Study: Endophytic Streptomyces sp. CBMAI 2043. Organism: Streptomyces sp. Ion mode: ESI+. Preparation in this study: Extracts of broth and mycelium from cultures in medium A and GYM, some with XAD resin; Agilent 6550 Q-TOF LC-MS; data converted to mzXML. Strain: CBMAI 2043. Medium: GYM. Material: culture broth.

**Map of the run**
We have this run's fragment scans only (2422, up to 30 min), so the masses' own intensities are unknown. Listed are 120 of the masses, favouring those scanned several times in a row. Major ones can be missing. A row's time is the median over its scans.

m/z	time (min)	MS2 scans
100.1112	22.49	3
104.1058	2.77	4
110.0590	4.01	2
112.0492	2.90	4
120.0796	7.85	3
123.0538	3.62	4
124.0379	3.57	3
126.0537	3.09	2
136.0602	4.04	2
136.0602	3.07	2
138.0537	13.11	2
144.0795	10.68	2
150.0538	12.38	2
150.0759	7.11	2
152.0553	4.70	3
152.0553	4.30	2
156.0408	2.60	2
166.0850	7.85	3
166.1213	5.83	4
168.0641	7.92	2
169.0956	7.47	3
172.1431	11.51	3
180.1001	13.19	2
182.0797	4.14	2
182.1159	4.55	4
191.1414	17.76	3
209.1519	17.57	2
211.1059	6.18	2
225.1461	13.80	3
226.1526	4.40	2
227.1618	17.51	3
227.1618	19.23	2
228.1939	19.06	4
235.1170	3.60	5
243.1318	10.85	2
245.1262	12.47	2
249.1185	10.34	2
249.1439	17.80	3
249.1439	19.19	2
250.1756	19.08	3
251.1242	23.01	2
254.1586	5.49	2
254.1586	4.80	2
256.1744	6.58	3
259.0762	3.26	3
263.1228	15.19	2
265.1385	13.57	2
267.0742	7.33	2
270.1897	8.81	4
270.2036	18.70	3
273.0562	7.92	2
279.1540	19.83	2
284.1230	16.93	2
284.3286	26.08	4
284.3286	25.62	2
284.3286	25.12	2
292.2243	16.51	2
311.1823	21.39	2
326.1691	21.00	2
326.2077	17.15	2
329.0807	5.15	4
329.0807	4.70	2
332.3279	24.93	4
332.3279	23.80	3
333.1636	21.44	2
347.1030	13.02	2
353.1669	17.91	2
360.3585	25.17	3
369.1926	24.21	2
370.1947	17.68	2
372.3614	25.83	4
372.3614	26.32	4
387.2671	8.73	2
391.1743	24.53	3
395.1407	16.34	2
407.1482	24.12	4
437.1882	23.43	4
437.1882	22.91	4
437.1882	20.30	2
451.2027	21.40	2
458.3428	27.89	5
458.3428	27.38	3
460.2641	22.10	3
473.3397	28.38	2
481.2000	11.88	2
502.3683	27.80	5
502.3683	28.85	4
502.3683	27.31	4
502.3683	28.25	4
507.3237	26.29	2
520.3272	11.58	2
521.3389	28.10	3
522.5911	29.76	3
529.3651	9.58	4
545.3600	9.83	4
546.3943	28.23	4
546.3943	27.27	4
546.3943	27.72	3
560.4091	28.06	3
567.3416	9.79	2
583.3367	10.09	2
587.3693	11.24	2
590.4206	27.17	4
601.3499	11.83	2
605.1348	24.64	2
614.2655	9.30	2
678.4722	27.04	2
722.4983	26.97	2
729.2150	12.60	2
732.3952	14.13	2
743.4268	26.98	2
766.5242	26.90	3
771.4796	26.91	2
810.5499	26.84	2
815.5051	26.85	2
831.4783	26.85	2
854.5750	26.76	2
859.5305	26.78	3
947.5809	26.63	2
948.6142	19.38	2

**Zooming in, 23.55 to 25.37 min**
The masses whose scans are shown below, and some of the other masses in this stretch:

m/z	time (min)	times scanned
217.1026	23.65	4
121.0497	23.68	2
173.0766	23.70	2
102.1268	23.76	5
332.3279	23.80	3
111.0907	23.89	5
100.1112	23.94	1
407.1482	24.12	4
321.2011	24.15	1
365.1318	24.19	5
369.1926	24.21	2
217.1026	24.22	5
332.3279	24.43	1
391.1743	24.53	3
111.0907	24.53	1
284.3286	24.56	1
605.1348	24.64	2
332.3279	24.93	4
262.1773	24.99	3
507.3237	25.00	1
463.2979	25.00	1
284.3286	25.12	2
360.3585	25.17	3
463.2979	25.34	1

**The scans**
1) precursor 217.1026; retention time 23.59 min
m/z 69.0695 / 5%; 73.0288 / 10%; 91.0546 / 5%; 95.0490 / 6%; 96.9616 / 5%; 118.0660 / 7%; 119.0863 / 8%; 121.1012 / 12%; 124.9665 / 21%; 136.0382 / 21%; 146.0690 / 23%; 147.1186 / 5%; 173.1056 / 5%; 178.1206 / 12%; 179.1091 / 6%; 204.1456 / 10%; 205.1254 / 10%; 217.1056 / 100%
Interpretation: By mass alone: 121.1012 C9H13+, 73.0288 C3H5O2+.

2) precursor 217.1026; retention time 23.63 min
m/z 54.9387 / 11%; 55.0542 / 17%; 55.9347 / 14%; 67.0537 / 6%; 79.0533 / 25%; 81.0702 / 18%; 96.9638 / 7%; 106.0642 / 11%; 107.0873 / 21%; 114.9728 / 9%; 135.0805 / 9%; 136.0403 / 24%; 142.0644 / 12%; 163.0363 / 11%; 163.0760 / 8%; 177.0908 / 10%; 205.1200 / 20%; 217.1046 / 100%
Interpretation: By mass alone: 81.0702 C6H9+, 67.0537 C5H7+, 55.0542 C4H7+.

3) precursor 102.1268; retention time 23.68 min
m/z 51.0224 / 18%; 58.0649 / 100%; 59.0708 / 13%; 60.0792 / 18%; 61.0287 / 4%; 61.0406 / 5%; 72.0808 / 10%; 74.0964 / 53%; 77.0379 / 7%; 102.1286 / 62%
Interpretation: Tentatively Triethylamine, CCN(CC)CC (C6H15N, [M+H]+). (p = 0.63). Likely class: Organonitrogen compounds.
Peak formulas, by exact mass:
  102.1286 C6H16N+ (precursor)
  74.0964 C4H12N+ loss of C2H4
  72.0808 C4H10N+ loss of C2H6
  58.0649 C3H8N+ loss of C3H8
Ranked candidates for C6H15N [M+H]+:
  0.63 Triethylamine, CCN(CC)CC
  0.37 none of these

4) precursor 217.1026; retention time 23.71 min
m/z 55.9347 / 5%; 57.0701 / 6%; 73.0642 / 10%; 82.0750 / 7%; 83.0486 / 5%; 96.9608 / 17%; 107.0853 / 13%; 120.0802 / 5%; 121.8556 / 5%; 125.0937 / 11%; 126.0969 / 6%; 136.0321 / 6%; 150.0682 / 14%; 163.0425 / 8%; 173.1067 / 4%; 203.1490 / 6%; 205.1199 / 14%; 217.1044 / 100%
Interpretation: By mass alone: 107.0853 C8H11+, 57.0701 C4H9+.

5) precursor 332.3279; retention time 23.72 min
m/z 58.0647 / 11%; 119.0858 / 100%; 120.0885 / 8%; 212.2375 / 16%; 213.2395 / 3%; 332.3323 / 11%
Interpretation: Ion formula C23H42N+; adduct and structure open. (p = 1.00).
Peak formulas, by exact mass:
  332.3323 C23H42N+ (precursor)
  212.2375 C14H30N+ loss of C9H12
  119.0858 C9H11+
  58.0647 C3H8N+

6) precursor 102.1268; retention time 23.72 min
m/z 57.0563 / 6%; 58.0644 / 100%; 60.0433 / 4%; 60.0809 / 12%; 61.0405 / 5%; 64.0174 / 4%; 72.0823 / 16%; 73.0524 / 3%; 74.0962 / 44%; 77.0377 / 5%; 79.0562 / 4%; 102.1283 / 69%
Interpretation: Best ion formula, uncertain: C6H16N+. The call may need more than this one scan. (p = 0.84).
Peak formulas, by exact mass:
  102.1283 C6H16N+ (precursor)
  74.0962 C4H12N+ loss of C2H4
  60.0809 C3H10N+ loss of C3H6
  58.0644 C3H8N+ loss of C3H8
Ranked candidates for C6H15N [M+H]+:
  0.44 Triethylamine, CCN(CC)CC
  0.56 none of these

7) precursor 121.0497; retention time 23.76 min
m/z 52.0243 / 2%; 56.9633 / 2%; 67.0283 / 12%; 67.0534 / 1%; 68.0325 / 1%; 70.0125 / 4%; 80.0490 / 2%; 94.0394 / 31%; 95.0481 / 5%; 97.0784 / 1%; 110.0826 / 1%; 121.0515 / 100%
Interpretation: Tentatively Purine, c1ncc2nc[nH]c2n1 (C5H4N4, [M+H]+). (p = 0.68).
Peak formulas, by exact mass:
  121.0515 C5H5N4+ (precursor)
  95.0481 C4H5N3+•
  94.0394 C4H4N3+ loss of HCN
  67.0283 C3H3N2+ loss of C2H2N2
Ranked candidates for C5H4N4 [M+H]+:
  0.68 Purine, c1ncc2nc[nH]c2n1
  0.03 2,4,7,8-tetrazabicyclo[4.2.1]nona-1(8),2,4,6(9)-tetraene, C1=NC=Nc2cc1[nH]n2
  0.29 none of these

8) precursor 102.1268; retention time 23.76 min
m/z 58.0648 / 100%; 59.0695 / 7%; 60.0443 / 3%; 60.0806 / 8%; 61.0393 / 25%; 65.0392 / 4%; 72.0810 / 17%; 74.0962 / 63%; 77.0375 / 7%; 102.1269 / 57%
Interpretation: Tentatively Triethylamine, CCN(CC)CC (C6H15N, [M+H]+). (p = 0.63). Likely class: Organonitrogen compounds.
Peak formulas, by exact mass:
  102.1269 C6H16N+ (precursor)
  74.0962 C4H12N+ loss of C2H4
  72.0810 C4H10N+ loss of C2H6
  60.0806 C3H10N+ loss of C3H6
  58.0648 C3H8N+ loss of C3H8
Ranked candidates for C6H15N [M+H]+:
  0.63 Triethylamine, CCN(CC)CC
  0.37 none of these

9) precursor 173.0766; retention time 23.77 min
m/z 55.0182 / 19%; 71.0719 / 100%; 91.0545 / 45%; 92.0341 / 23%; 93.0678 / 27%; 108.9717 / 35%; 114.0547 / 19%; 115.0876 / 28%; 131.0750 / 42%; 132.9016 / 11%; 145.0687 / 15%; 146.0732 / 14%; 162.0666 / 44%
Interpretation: By mass alone: 55.0182 C3H3O+.

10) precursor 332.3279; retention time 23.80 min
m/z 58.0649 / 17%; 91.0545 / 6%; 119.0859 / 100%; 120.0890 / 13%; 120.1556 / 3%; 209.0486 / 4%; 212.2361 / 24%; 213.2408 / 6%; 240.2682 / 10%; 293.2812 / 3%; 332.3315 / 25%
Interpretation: [M]+ of C23H42N; a weak lead is dodecyl-[(4-ethylphenyl)methyl]-dimethylazanium, CCCCCCCCCCCC[N+](C)(C)Cc1ccc(CC)cc1 or something close to it. (p = 0.70). Likely class: Benzene and substituted derivatives.
Peak formulas, by exact mass:
  332.3315 C23H42N+ (precursor)
  240.2682 C16H34N+ loss of C7H8
  119.0859 C9H11+
  91.0545 C7H7+
  58.0649 C3H8N+

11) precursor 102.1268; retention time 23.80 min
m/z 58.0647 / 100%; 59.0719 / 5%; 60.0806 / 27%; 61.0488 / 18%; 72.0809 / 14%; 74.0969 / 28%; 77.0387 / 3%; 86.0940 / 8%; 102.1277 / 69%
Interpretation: Tentatively Triethylamine, CCN(CC)CC (C6H15N, [M+H]+). (p = 0.62). Likely class: Organonitrogen compounds.
Peak formulas, by exact mass:
  102.1277 C6H16N+ (precursor)
  74.0969 C4H12N+ loss of C2H4
  72.0809 C4H10N+ loss of C2H6
  60.0806 C3H10N+ loss of C3H6
  58.0647 C3H8N+ loss of C3H8
Ranked candidates for C6H15N [M+H]+:
  0.62 Triethylamine, CCN(CC)CC
  0.38 none of these

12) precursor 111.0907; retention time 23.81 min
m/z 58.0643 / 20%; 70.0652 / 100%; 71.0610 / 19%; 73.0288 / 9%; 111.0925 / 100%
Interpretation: Ion formula C6H11N2+; adduct and structure open. (p = 1.00).
Peak formulas, by exact mass:
  111.0925 C6H11N2+ (precursor)
  71.0610 C3H7N2+ loss of C3H4
  70.0652 C4H8N+ loss of C2H3N
  58.0643 C3H8N+ loss of C3H3N

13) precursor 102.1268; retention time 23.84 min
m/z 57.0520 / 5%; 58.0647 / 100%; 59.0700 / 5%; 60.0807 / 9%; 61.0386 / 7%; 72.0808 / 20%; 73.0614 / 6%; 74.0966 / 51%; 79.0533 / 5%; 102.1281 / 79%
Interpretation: Tentatively Triethylamine, CCN(CC)CC (C6H15N, [M+H]+). (p = 0.63). Likely class: Organonitrogen compounds.
Peak formulas, by exact mass:
  102.1281 C6H16N+ (precursor)
  74.0966 C4H12N+ loss of C2H4
  72.0808 C4H10N+ loss of C2H6
  60.0807 C3H10N+ loss of C3H6
  58.0647 C3H8N+ loss of C3H8
Ranked candidates for C6H15N [M+H]+:
  0.63 Triethylamine, CCN(CC)CC
  0.37 none of these

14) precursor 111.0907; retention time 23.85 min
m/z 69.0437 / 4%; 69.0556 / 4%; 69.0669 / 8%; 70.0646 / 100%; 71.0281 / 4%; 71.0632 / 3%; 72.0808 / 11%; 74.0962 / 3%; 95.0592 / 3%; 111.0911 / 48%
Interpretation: Ion formula C6H11N2+; adduct and structure open. A better scan would help confirm this. (p = 0.98).
Peak formulas, by exact mass:
  111.0911 C6H11N2+ (precursor)
  72.0808 C4H10N+ loss of C2HN
  70.0646 C4H8N+ loss of C2H3N

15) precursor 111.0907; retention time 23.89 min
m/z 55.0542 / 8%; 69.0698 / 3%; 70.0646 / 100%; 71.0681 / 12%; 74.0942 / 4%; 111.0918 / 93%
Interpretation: Ion formula C6H11N2+; adduct and structure open. (p = 1.00).
Peak formulas, by exact mass:
  111.0918 C6H11N2+ (precursor)
  70.0646 C4H8N+ loss of C2H3N
  55.0542 C4H7+ loss of C2H4N2

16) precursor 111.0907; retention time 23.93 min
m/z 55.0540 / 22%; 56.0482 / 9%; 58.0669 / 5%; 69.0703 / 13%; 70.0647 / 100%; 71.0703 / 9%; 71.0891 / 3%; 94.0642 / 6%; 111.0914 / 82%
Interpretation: Ion formula C6H11N2+; adduct and structure open. (p = 1.00).
Peak formulas, by exact mass:
  111.0914 C6H11N2+ (precursor)
  94.0642 C6H8N+ loss of NH3
  70.0647 C4H8N+ loss of C2H3N
  69.0703 C5H9+ loss of CH2N2
  55.0540 C4H7+ loss of C2H4N2

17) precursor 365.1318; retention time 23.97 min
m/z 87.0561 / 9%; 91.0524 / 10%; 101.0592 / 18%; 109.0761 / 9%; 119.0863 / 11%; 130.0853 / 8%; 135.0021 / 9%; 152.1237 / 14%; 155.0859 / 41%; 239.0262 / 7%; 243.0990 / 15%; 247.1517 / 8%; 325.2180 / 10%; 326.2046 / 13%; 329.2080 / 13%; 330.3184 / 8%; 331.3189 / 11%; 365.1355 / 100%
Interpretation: Best ion formula, uncertain: C20H22NaO5+. A better scan would help confirm this.

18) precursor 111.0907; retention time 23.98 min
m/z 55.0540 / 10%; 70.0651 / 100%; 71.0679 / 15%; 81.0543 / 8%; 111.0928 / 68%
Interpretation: Ion formula C6H11N2+; adduct and structure open. (p = 1.00).
Peak formulas, by exact mass:
  111.0928 C6H11N2+ (precursor)
  70.0651 C4H8N+ loss of C2H3N
  55.0540 C4H7+ loss of C2H4N2

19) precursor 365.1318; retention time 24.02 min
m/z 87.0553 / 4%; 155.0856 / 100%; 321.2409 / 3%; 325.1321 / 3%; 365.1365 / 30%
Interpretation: Best ion formula, uncertain: C20H22NaO5+. A better scan would help confirm this. (p = 0.76).
Peak formulas, by exact mass:
  365.1365 C20H22NaO5+ (precursor)
  155.0856 C12H11+

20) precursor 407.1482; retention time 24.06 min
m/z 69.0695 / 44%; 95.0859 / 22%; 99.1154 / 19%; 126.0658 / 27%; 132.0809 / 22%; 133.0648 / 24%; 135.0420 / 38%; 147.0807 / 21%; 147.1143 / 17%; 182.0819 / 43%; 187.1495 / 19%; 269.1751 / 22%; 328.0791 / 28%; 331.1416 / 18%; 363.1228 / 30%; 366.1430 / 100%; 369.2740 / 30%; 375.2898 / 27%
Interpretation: By mass alone: 132.0809 C9H10N+, 126.0658 C5H8N3O+, 95.0859 C7H11+, 69.0695 C5H9+.

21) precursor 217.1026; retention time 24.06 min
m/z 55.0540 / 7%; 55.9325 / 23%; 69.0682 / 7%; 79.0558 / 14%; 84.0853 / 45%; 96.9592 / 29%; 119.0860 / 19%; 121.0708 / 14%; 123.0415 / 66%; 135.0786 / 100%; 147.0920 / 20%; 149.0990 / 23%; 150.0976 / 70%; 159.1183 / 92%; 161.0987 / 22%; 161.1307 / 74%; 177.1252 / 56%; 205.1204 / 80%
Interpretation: By mass alone: 55.0540 C4H7+.

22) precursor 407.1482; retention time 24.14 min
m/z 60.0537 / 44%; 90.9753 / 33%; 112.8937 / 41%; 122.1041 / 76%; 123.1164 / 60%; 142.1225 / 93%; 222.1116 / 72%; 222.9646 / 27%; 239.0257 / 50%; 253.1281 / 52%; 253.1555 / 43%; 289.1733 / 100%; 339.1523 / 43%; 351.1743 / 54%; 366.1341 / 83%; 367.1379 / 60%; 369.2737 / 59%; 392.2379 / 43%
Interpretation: By mass alone: 142.1225 C8H16NO+, 123.1164 C9H15+.

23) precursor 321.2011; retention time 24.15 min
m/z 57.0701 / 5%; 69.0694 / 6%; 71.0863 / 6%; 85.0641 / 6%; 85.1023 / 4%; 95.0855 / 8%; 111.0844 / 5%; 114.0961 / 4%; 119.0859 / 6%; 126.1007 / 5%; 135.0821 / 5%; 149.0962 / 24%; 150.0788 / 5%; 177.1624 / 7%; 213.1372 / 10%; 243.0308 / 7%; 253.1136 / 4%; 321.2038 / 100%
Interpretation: By mass alone: 149.0962 C10H13O+, 119.0859 C9H11+, 95.0855 C7H11+, 69.0694 C5H9+, 57.0701 C4H9+.

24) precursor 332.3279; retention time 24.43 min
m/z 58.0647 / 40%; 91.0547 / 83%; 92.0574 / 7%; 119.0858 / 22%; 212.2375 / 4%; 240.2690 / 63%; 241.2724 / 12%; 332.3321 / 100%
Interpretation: [M]+ of C23H42N: Benzyl-dimethyl-tetradecylammonium, CCCCCCCCCCCCCC[N+](C)(C)Cc1ccccc1, or an isomer much like it. (p = 0.96). Likely class: Benzene and substituted derivatives.
Peak formulas, by exact mass:
  332.3321 C23H42N+ (precursor)
  240.2690 C16H34N+ loss of C7H8
  212.2375 C14H30N+ loss of C9H12
  119.0858 C9H11+
  91.0547 C7H7+
  58.0647 C3H8N+

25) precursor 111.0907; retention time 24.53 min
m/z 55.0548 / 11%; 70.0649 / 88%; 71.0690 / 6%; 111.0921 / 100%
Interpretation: Ion formula C6H11N2+; adduct and structure open. (p = 1.00).
Peak formulas, by exact mass:
  111.0921 C6H11N2+ (precursor)
  70.0649 C4H8N+ loss of C2H3N
  55.0548 C4H7+ loss of C2H4N2

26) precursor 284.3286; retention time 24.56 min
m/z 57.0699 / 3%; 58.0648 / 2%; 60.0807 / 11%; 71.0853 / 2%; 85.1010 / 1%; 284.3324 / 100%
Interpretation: Likely formula C19H42N ([M]+, ion C19H42N+). (p = 1.00). Likely class: Organonitrogen compounds.
Peak formulas, by exact mass:
  284.3324 C19H42N+ (precursor)
  85.1010 C6H13+ loss of C13H29N
  71.0853 C5H11+
  60.0807 C3H10N+
  58.0648 C3H8N+
  57.0699 C4H9+
Ranked candidates for C19H42N [M]+:
  0.18 cetrimonium, CCCCCCCCCCCCCCCC[N+](C)(C)C
  0.82 none of these

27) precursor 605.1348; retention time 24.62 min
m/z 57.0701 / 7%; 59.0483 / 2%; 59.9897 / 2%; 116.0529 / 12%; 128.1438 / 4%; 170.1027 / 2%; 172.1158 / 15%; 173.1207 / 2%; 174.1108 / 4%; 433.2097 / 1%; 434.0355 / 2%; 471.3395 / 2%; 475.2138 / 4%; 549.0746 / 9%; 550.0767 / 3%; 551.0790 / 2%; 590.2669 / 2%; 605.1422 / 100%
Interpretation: Ion C24H26FN8O6S2+; neutral C24H25FN8O6S2, RDBE 16; structure open.
Peak formulas, by exact mass:
  605.1422 C24H26FN8O6S2+ (precursor)
  549.0746 C20H18FN8O6S2+ loss of C4H8
  434.0355 C12H13FN7O6S2+ loss of C12H13N
  172.1158 C9H18NS+
  170.1027 C6H12N5O+
  128.1438 C8H18N+
  116.0529 C5H10NS+
  59.9897 CH2NS+
  59.0483 C3H7O+
  57.0701 C4H9+

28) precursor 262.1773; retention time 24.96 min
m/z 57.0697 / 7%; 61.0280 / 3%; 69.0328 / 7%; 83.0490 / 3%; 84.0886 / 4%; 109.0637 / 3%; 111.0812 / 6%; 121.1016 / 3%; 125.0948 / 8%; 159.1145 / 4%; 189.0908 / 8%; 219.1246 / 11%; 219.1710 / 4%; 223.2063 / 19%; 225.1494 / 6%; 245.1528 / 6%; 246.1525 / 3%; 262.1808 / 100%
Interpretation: Best ion formula, uncertain: C16H24NO2+. (p = 0.57).
Peak formulas, by exact mass:
  262.1808 C16H24NO2+ (precursor)
  245.1528 C16H21O2+ loss of NH3
  219.1246 C13H17NO2+•
  189.0908 C12H13O2+ loss of C4H11N
  121.1016 C9H13+ loss of C7H11NO2
  111.0812 C7H11O+ loss of C9H13NO
  83.0490 C5H7O+ loss of C11H17NO
  69.0328 C4H5O+ loss of C12H19NO
  61.0280 C2H5O2+
  57.0697 C4H9+

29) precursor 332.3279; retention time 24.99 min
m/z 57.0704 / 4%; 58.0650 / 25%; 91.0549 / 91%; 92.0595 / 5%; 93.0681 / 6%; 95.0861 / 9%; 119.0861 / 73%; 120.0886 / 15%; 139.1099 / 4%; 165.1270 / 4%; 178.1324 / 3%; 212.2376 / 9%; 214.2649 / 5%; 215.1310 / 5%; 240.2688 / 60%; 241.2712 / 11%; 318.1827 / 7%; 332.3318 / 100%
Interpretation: Ion formula C23H42N+; adduct and structure open. (p = 1.00). Likely class: Benzene and substituted derivatives.
Peak formulas, by exact mass:
  332.3318 C23H42N+ (precursor)
  240.2688 C16H34N+ loss of C7H8
  212.2376 C14H30N+ loss of C9H12
  119.0861 C9H11+
  95.0861 C7H11+
  91.0549 C7H7+
  58.0650 C3H8N+
  57.0704 C4H9+

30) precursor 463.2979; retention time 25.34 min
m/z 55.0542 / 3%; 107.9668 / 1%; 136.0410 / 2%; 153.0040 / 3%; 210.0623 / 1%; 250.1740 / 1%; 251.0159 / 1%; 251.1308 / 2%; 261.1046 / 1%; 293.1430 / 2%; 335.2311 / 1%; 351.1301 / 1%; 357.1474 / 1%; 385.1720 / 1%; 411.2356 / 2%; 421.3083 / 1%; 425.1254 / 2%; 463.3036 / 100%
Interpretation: By mass alone: 55.0542 C4H7+.

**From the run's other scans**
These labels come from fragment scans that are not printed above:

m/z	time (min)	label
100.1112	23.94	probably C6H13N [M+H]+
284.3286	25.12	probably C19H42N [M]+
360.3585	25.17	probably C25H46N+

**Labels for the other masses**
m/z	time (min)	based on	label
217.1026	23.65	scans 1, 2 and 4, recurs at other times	not assigned (perhaps background, or a peak's tail)
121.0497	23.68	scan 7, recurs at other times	tentatively Purine, C5H4N4 [M+H]+ (perhaps background, or a peak's tail)
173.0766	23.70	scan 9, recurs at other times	not assigned (perhaps background, or a peak's tail)
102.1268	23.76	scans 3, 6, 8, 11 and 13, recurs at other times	tentatively Triethylamine, C6H15N [M+H]+, usually a lab contaminant (perhaps background, or a peak's tail)
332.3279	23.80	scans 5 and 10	tentatively dodecyl-[(4-ethylphenyl)methyl]-dimethylazanium or an isomer, C23H42N [M]+, usually a lab contaminant
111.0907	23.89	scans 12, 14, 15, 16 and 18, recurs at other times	C6H11N2+ (perhaps background, or a peak's tail)
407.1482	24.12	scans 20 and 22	not assigned
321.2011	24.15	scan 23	not assigned
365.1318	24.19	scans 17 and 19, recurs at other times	tentatively C20H22NaO5+ (perhaps background, or a peak's tail)
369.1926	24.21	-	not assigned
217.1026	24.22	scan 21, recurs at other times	not assigned (perhaps background, or a peak's tail)
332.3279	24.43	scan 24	Benzyl-dimethyl-tetradecylammonium or an isomer, C23H42N [M]+, usually a lab contaminant
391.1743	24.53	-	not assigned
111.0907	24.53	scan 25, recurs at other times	C6H11N2+ (perhaps background, or a peak's tail)
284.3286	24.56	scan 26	probably C19H42N [M]+
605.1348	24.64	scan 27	C24H26FN8O6S2+
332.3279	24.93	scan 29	C23H42N+
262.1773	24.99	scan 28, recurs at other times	tentatively C16H24NO2+ (perhaps background, or a peak's tail)
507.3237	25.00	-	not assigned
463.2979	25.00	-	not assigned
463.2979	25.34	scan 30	not assigned